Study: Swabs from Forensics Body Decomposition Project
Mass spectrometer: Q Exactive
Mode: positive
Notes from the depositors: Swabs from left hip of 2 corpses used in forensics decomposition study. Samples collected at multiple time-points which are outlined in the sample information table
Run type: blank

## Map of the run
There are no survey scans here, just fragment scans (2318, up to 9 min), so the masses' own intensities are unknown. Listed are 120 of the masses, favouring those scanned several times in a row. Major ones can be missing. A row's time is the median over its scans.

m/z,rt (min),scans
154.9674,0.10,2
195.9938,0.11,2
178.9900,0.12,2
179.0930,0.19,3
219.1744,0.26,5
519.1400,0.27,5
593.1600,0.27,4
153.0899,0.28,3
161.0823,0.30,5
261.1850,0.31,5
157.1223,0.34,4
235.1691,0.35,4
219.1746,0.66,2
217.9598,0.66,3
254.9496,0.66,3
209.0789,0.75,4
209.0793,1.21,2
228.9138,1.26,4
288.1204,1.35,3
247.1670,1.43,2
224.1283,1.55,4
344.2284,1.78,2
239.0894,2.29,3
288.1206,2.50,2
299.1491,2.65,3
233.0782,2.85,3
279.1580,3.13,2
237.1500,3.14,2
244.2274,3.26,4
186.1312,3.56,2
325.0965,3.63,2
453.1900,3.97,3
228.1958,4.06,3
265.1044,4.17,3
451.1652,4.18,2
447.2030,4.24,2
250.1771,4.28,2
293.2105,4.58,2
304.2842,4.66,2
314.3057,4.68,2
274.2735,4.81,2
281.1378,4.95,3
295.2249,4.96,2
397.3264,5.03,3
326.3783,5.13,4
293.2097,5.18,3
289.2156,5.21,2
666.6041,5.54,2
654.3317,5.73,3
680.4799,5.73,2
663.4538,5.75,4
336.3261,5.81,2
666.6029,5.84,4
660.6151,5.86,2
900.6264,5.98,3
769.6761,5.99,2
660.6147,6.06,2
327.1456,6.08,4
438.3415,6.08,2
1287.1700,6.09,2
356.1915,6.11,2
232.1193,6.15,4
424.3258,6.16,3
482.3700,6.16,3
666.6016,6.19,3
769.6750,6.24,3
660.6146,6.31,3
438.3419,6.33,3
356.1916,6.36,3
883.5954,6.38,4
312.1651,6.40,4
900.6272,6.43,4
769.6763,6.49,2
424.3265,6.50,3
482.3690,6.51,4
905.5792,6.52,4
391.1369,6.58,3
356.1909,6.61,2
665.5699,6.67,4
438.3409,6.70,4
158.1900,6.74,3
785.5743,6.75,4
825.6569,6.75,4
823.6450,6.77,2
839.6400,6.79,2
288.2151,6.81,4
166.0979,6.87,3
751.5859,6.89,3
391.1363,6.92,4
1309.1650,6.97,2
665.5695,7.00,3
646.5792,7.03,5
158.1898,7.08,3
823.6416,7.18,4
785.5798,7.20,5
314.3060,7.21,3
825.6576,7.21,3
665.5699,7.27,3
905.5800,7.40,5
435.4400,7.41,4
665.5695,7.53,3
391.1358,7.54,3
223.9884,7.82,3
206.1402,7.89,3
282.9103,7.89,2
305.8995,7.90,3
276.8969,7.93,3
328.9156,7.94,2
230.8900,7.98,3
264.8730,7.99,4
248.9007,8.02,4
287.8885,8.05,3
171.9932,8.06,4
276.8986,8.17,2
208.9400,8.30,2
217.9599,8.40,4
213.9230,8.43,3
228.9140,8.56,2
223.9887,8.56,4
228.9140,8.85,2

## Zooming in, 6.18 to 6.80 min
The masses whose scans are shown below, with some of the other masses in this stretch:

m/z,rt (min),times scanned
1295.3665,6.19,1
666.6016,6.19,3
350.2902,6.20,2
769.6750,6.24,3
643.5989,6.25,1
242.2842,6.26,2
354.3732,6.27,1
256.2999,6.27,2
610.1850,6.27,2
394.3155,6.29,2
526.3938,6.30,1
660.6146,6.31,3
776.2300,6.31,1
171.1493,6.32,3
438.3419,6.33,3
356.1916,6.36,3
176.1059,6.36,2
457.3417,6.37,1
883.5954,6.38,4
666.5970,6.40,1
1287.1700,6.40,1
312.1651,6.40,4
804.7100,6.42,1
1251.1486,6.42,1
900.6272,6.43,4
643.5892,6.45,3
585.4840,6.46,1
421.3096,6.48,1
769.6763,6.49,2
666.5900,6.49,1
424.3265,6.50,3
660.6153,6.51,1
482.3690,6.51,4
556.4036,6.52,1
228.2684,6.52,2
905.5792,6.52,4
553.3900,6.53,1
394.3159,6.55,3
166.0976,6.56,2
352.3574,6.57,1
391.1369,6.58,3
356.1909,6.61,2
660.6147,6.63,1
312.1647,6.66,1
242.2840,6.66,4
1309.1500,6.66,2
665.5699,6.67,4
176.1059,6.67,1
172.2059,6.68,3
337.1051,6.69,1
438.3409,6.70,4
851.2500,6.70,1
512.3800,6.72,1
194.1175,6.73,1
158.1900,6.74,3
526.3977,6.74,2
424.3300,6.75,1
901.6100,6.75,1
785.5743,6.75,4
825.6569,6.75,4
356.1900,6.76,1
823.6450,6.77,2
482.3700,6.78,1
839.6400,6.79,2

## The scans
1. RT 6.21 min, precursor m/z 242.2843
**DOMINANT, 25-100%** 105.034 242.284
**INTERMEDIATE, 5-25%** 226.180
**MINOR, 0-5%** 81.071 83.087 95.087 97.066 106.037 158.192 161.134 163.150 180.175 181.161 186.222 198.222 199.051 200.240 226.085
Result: Ion formula probably C16H36N+. This scan alone may not settle the call.

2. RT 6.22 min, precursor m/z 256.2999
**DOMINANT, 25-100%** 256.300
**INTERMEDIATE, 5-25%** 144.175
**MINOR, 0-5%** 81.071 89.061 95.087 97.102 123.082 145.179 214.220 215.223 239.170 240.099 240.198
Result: Ion formula probably C17H38N+. Confidence 0.71.
Assigned peaks: m/z 97.102 C7H13+ | m/z 144.175 C9H22N+ | m/z 256.300 precursor

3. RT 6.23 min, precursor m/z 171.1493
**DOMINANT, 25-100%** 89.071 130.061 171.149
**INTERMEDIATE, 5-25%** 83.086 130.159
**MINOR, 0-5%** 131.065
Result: C9H19N2O+; most likely C9H18N2O as [M+H]+. No structure assigned.

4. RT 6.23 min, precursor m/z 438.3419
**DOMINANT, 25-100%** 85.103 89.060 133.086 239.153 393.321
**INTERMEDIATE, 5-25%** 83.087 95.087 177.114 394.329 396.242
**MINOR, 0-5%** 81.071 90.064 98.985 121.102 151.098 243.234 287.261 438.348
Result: Ion formula probably C22H48NO7+. This spectrum alone may not be enough to confirm it. Confidence 0.64.
Assigned peaks: m/z 83.087 C6H11+ | m/z 89.060 C4H9O2+ | m/z 95.087 C7H11+ | m/z 121.102 C9H13+ | m/z 133.086 C6H13O3+ | m/z 239.153 C13H21NO3+• | m/z 243.234 C15H31O2+ | m/z 287.261 C17H35O3+ | m/z 393.321 C21H45O6+ | m/z 438.348 precursor

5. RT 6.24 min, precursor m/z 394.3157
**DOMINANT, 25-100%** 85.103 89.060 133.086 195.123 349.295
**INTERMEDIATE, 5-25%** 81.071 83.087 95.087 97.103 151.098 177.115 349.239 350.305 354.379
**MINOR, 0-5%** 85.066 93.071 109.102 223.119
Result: C20H44NO6+; most likely C20H40O6 as [M+NH4]+. No structure assigned. Confidence 0.88.
Assigned peaks: m/z 81.071 C6H9+ | m/z 85.066 C5H9O+ | m/z 89.060 C4H9O2+ | m/z 93.071 C7H9+ | m/z 109.102 C8H13+ | m/z 133.086 C6H13O3+ | m/z 151.098 C6H15O4+ | m/z 177.115 C11H15NO+• | m/z 195.123 C8H19O5+ | m/z 223.119 C9H19O6+ | m/z 349.295 C19H41O5+
Ranked candidates for C20H40O6 [M+NH4]+: CCCCCCCCCCCOCCOCCOCCOCCOC=O (in silico): 0.11 | CCCCCCCCC=COCCOCCOCCOCCOCCO (in silico): 0.03 | not listed: 0.86

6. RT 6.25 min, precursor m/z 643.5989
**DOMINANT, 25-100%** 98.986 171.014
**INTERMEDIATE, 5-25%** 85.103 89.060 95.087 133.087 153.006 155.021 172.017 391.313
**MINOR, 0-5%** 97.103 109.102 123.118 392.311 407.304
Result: Fragments with one fitting formula: 95.087 C7H11+, 89.060 C4H9O2+. Commonly read as 89.060 (polyethylene glycol unit), though other structures fit.

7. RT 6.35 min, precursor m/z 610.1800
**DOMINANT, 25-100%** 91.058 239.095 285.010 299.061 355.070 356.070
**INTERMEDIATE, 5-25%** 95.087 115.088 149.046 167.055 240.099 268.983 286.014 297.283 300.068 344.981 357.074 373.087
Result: Reads as siloxane background ion. Confidence 0.95.

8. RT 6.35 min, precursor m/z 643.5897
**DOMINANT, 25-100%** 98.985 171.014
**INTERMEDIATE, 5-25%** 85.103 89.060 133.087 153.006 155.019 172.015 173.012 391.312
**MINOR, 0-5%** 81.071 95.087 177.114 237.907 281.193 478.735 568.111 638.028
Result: Fragments with one fitting formula: 133.087 C6H13O3+, 89.060 C4H9O2+. Commonly read as 89.060 (polyethylene glycol unit), though other structures fit.

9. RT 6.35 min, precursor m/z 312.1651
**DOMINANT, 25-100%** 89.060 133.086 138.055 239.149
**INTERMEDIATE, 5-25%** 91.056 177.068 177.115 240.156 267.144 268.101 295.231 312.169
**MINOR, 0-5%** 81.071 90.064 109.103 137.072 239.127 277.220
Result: Ion formula probably C12H26NO8+. This spectrum alone may not be enough to confirm it. Confidence 0.65.
Assigned peaks: m/z 89.060 C4H9O2+ | m/z 133.086 C6H13O3+ | m/z 239.149 C10H23O6+ | m/z 267.144 C11H23O7+ | m/z 312.169 precursor

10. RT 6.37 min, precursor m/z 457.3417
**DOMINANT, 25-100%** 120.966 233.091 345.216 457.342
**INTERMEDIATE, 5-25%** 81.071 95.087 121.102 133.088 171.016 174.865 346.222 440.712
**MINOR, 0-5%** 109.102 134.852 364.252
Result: Likely Tris(2-ethylhexyl)phosphate, CCCCC(CC)COP(=O)(OCC(CC)CCCC)OCC(CC)CCCC (C24H51O4P, [M+Na]+).

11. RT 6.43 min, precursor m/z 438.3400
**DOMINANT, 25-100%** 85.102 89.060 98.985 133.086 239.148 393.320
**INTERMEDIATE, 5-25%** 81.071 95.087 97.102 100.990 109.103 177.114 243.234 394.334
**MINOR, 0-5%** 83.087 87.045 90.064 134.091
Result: Mass differences fit CH3NO to 393.320. Fragments with one fitting formula: 97.102 C7H13+, 89.060 C4H9O2+, 85.102 C6H13+, 81.071 C6H9+. Commonly read as 89.060 (polyethylene glycol unit), though other structures fit. Tentative formulas, best first: C22H48NO7+, score 0.11.

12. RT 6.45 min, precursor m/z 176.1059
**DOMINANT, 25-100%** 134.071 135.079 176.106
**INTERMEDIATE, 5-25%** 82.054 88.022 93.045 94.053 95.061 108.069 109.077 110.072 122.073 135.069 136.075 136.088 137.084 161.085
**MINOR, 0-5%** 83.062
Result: Fragments with one fitting formula: 134.071 C7H8N3+.

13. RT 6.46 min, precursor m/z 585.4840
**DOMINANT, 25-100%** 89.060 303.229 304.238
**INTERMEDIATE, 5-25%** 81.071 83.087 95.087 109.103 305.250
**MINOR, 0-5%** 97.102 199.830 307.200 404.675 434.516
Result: C36H66NaO4+; most likely C36H66O4 as [M+Na]+. No structure assigned. Confidence 0.89.
Assigned peaks: m/z 81.071 C6H9+ | m/z 97.102 C7H13+ | m/z 303.229 C18H32NaO2+ | m/z 305.250 C20H33O2+
Ranked candidates for C36H66O4 [M+Na]+: FAHFA 36:2, CCCCCCCCC=CCCCCCCCC(=O)OC(C=CCCCCCCCC)CCCCCCC(=O)O: 0.10 | 12-[(9Z,12Z)-octadeca-9,12-dienoyl]oxyoctadecanoic acid, CCCCCC=CCC=CCCCCCCCC(=O)OC(CCCCCC)CCCCCCCCCCC(=O)O: 0.10 | 10-[(9Z,12Z)-octadeca-9,12-dienoyl]oxyoctadecanoic acid, CCCCCC=CCC=CCCCCCCCC(=O)OC(CCCCCCCC)CCCCCCCCC(=O)O: 0.06 | [(Z)-octadec-9-enoyl] (Z)-octadec-9-eneperoxoate, CCCCCCCCC=CCCCCCCCC(=O)OOC(=O)CCCCCCCC=CCCCCCCCC: 0.05 | 11-[(9Z,12Z)-octadeca-9,12-dienoyl]oxyoctadecanoic acid, CCCCCC=CCC=CCCCCCCCC(=O)OC(CCCCCCC)CCCCCCCCCC(=O)O: 0.04 | not listed: 0.65

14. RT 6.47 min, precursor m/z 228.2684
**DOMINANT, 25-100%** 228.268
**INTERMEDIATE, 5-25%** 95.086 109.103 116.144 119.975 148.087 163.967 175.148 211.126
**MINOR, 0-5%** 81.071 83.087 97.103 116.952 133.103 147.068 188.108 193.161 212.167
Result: Ion formula probably C15H34N+.

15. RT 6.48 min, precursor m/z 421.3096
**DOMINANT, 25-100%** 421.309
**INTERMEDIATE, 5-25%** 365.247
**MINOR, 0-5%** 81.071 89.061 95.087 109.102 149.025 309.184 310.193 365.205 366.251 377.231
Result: Mass differences fit C4H8 to 365.247. Tentative formulas, best first: C29H41O2+, score 0.80. Assuming C29H41O2+: fragments: 365.247 C25H33O2+, 309.184 C21H25O2+, 109.102 C8H13+.

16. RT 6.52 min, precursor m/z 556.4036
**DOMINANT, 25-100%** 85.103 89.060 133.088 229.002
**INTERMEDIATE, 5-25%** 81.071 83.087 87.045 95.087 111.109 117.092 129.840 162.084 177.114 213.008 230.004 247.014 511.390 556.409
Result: Fragments with one fitting formula: 117.092 C6H13O2+, 95.087 C7H11+, 89.060 C4H9O2+, 87.045 C4H7O2+, 81.071 C6H9+. Commonly read as 89.060 (polyethylene glycol unit), though other structures fit.

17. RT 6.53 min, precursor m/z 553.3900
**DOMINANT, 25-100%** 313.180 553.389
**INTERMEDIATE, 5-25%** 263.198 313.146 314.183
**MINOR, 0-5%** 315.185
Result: C30H58NaO5S+; most likely C30H58O5S as [M+Na]+. No structure assigned. Confidence 0.71.
Assigned peaks: m/z 263.198 C15H28NaO2+ | m/z 313.146 C14H26NaO4S+ | m/z 313.180 C15H30NaO3S+ | m/z 553.389 precursor
Ranked candidates for C30H58O5S [M+Na]+: Didodecyl 3,3'-sulphinylbispropionate, CCCCCCCCCCCCOC(=O)CC[S+]([O-])CCC(=O)OCCCCCCCCCCCC: 0.37 | not listed: 0.63

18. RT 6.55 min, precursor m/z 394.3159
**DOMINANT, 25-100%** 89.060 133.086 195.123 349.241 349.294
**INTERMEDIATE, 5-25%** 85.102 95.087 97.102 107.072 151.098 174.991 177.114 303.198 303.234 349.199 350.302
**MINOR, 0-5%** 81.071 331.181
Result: C20H44NO6+; most likely C20H40O6 as [M+NH4]+. No structure assigned. Confidence 0.89. Likely class: Carboxylic acids and derivatives.
Assigned peaks: m/z 81.071 C6H9+ | m/z 85.102 C6H13+ | m/z 89.060 C4H9O2+ | m/z 95.087 C7H11+ | m/z 97.102 C7H13+ | m/z 133.086 C6H13O3+ | m/z 177.114 C11H15NO+• | m/z 195.123 C8H19O5+ | m/z 349.294 C19H41O5+
Ranked candidates for C20H40O6 [M+NH4]+: CCCCCCCCCCCOCCOCCOCCOCCOC=O (in silico): 0.11 | CCCCCCCCC=COCCOCCOCCOCCOCCO (in silico): 0.03 | not listed: 0.86

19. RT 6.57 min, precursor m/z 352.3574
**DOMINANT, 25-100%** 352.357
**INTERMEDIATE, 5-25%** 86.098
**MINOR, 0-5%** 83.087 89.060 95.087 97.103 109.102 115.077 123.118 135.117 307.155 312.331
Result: Fragments with one fitting formula: 135.117 C10H15+, 109.102 C8H13+, 95.087 C7H11+, 89.060 C4H9O2+, 83.087 C6H11+.

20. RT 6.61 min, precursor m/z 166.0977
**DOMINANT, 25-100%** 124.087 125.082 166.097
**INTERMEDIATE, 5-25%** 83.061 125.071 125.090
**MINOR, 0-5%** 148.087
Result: C8H12N3O+; most likely C8H11N3O as [M+H]+. No structure assigned. Confidence 0.90.
Assigned peaks: m/z 83.061 C4H7N2+ | m/z 124.087 C6H10N3+ | m/z 125.071 C6H9N2O+ | m/z 148.087 C8H10N3+ | m/z 166.097 precursor
Ranked candidates for C8H11N3O [M+H]+: N-(2,5-dimethylpyrimidin-4-yl)acetamide, CC(=O)Nc1nc(C)ncc1C (in silico): 0.09 | CC(=O)Nc1cnc(C)nc1C (in silico): 0.04 | CC(=O)Nc1nc(C)cnc1C (in silico): 0.04 | not listed: 0.83

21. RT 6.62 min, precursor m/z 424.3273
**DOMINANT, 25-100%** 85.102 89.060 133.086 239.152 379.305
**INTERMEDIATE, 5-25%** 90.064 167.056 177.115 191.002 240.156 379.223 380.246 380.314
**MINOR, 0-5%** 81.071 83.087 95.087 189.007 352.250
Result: Ion formula probably C21H46NO7+. Confidence 0.58.
Assigned peaks: m/z 81.071 C6H9+ | m/z 83.087 C6H11+ | m/z 85.102 C6H13+ | m/z 89.060 C4H9O2+ | m/z 133.086 C6H13O3+ | m/z 167.056 C5H11O6+ | m/z 177.115 C11H15NO+• | m/z 379.305 C20H43O6+
Ranked candidates for C21H42O7 [M+NH4]+: CCCCCCCCCCOCCOCCOCCOCCOCCOC=O (in silico): 0.13 | not listed: 0.87

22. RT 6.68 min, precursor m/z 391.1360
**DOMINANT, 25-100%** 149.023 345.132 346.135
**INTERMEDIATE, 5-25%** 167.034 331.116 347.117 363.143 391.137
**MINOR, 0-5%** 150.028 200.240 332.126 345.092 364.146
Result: Mass differences fit CO to 363.143, CH2O2 to 345.132, C2H4O2 to 331.116.

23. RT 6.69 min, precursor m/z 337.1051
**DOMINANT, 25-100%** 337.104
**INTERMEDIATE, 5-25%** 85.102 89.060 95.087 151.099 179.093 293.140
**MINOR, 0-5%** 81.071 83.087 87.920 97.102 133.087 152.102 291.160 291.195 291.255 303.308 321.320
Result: Fragments with one fitting formula: 133.087 C6H13O3+, 97.102 C7H13+, 95.087 C7H11+, 89.060 C4H9O2+, 85.102 C6H13+, 81.071 C6H9+. Commonly read as 133.087 (polyethylene glycol unit), 89.060 (polyethylene glycol unit), though other structures fit.

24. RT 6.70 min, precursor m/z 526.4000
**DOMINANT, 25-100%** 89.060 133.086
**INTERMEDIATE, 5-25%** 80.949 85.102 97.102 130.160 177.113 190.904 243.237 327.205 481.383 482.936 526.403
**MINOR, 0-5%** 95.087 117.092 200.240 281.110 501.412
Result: Fragments with one fitting formula: 97.102 C7H13+, 89.060 C4H9O2+. Commonly read as 89.060 (polyethylene glycol unit), though other structures fit.

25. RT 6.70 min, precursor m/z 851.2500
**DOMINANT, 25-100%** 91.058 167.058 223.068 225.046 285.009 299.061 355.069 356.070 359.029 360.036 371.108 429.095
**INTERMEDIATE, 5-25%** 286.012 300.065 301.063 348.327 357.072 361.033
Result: Reads as siloxane background ion. Confidence 0.95.

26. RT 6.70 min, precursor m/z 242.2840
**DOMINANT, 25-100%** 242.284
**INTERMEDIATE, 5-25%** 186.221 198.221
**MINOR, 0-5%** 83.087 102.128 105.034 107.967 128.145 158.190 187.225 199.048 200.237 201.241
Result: Ion formula C16H36N+; adduct and structure open. Confidence 0.99.
Assigned peaks: m/z 102.128 C6H16N+ | m/z 158.190 C10H24N+ | m/z 186.221 C12H28N+ | m/z 198.221 C13H28N+ | m/z 200.237 C13H30N+ | m/z 242.284 precursor

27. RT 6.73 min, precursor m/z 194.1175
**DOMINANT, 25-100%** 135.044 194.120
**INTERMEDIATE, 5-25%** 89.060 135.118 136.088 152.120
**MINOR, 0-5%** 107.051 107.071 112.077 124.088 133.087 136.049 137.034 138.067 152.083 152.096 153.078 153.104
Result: Mass differences fit C3H9N to 135.044. Tentative formulas, best first: C11H16NO2+, score 0.58. Top candidate: [M+H]+ of C11H15NO2. Assuming C11H16NO2+: fragment formulas: 135.118 C10H15+, 135.044 C8H7O2+, 112.077 C6H10NO+.

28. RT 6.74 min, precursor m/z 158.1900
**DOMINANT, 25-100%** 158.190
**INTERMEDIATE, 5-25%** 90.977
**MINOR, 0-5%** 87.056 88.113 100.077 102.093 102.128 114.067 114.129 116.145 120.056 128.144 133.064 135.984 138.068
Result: Ion formula probably C10H24N+. This spectrum alone may not be enough to confirm it.

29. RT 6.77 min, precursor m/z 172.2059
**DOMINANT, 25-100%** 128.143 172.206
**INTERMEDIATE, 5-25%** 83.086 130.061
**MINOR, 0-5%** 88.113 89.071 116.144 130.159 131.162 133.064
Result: C11H26N+; most likely C11H25N as [M+H]+. No structure assigned. Confidence 0.92.
Assigned peaks: m/z 83.086 C6H11+ | m/z 88.113 C5H14N+ | m/z 116.144 C7H18N+ | m/z 128.143 C8H18N+ | m/z 130.159 C8H20N+ | m/z 172.206 precursor

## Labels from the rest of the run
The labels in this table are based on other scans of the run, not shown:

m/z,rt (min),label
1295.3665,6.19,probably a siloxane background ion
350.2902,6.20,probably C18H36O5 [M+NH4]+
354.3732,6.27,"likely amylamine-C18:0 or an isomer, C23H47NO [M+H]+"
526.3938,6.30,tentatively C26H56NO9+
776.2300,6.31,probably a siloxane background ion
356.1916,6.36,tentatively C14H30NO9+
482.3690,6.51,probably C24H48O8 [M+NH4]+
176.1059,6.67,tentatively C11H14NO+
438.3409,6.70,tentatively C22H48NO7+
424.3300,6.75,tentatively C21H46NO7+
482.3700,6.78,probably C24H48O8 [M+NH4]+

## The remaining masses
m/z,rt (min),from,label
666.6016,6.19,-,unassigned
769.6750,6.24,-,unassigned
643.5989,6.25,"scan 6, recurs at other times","unassigned (perhaps background, or a peak's tail)"
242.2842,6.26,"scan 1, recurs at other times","tentatively C16H36N+ (perhaps background, or a peak's tail)"
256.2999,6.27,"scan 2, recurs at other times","tentatively C17H38N+ (perhaps background, or a peak's tail)"
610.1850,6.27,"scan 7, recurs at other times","probably a siloxane background ion (perhaps background, or a peak's tail)"
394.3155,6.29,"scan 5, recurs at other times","probably C20H40O6 [M+NH4]+ (perhaps background, or a peak's tail)"
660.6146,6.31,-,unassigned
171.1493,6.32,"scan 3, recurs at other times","probably C9H18N2O [M+H]+ (perhaps background, or a peak's tail)"
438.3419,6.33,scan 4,tentatively C22H48NO7+
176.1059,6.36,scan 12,unassigned
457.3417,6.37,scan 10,"likely Tris(2-ethylhexyl)phosphate, C24H51O4P [M+Na]+, usually a lab contaminant"
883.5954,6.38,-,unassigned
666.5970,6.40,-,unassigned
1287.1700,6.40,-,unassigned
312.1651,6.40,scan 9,tentatively C12H26NO8+
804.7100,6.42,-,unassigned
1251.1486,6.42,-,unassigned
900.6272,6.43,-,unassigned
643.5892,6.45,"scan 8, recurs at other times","unassigned (perhaps background, or a peak's tail)"
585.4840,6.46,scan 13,probably C36H66O4 [M+Na]+
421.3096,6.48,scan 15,unassigned
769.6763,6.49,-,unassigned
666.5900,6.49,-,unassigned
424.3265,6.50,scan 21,tentatively C21H46NO7+
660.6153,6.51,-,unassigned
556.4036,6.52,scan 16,unassigned
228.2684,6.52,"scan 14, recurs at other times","tentatively C15H34N+ (perhaps background, or a peak's tail)"
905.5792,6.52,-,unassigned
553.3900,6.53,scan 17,probably C30H58O5S [M+Na]+
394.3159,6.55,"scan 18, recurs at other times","probably C20H40O6 [M+NH4]+ (perhaps background, or a peak's tail)"
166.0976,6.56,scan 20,probably C8H11N3O [M+H]+
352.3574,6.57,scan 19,unassigned
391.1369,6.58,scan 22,unassigned
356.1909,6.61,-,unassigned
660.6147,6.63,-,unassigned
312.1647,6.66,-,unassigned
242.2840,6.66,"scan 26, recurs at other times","C16H36N+ (perhaps background, or a peak's tail)"
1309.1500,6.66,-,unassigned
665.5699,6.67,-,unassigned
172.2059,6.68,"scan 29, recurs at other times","probably C11H25N [M+H]+ (perhaps background, or a peak's tail)"
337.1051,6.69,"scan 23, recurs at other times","unassigned (perhaps background, or a peak's tail)"
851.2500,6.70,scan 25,probably a siloxane background ion
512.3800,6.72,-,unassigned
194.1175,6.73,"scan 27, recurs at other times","unassigned (perhaps background, or a peak's tail)"
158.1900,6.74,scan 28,tentatively C10H24N+
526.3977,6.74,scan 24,unassigned
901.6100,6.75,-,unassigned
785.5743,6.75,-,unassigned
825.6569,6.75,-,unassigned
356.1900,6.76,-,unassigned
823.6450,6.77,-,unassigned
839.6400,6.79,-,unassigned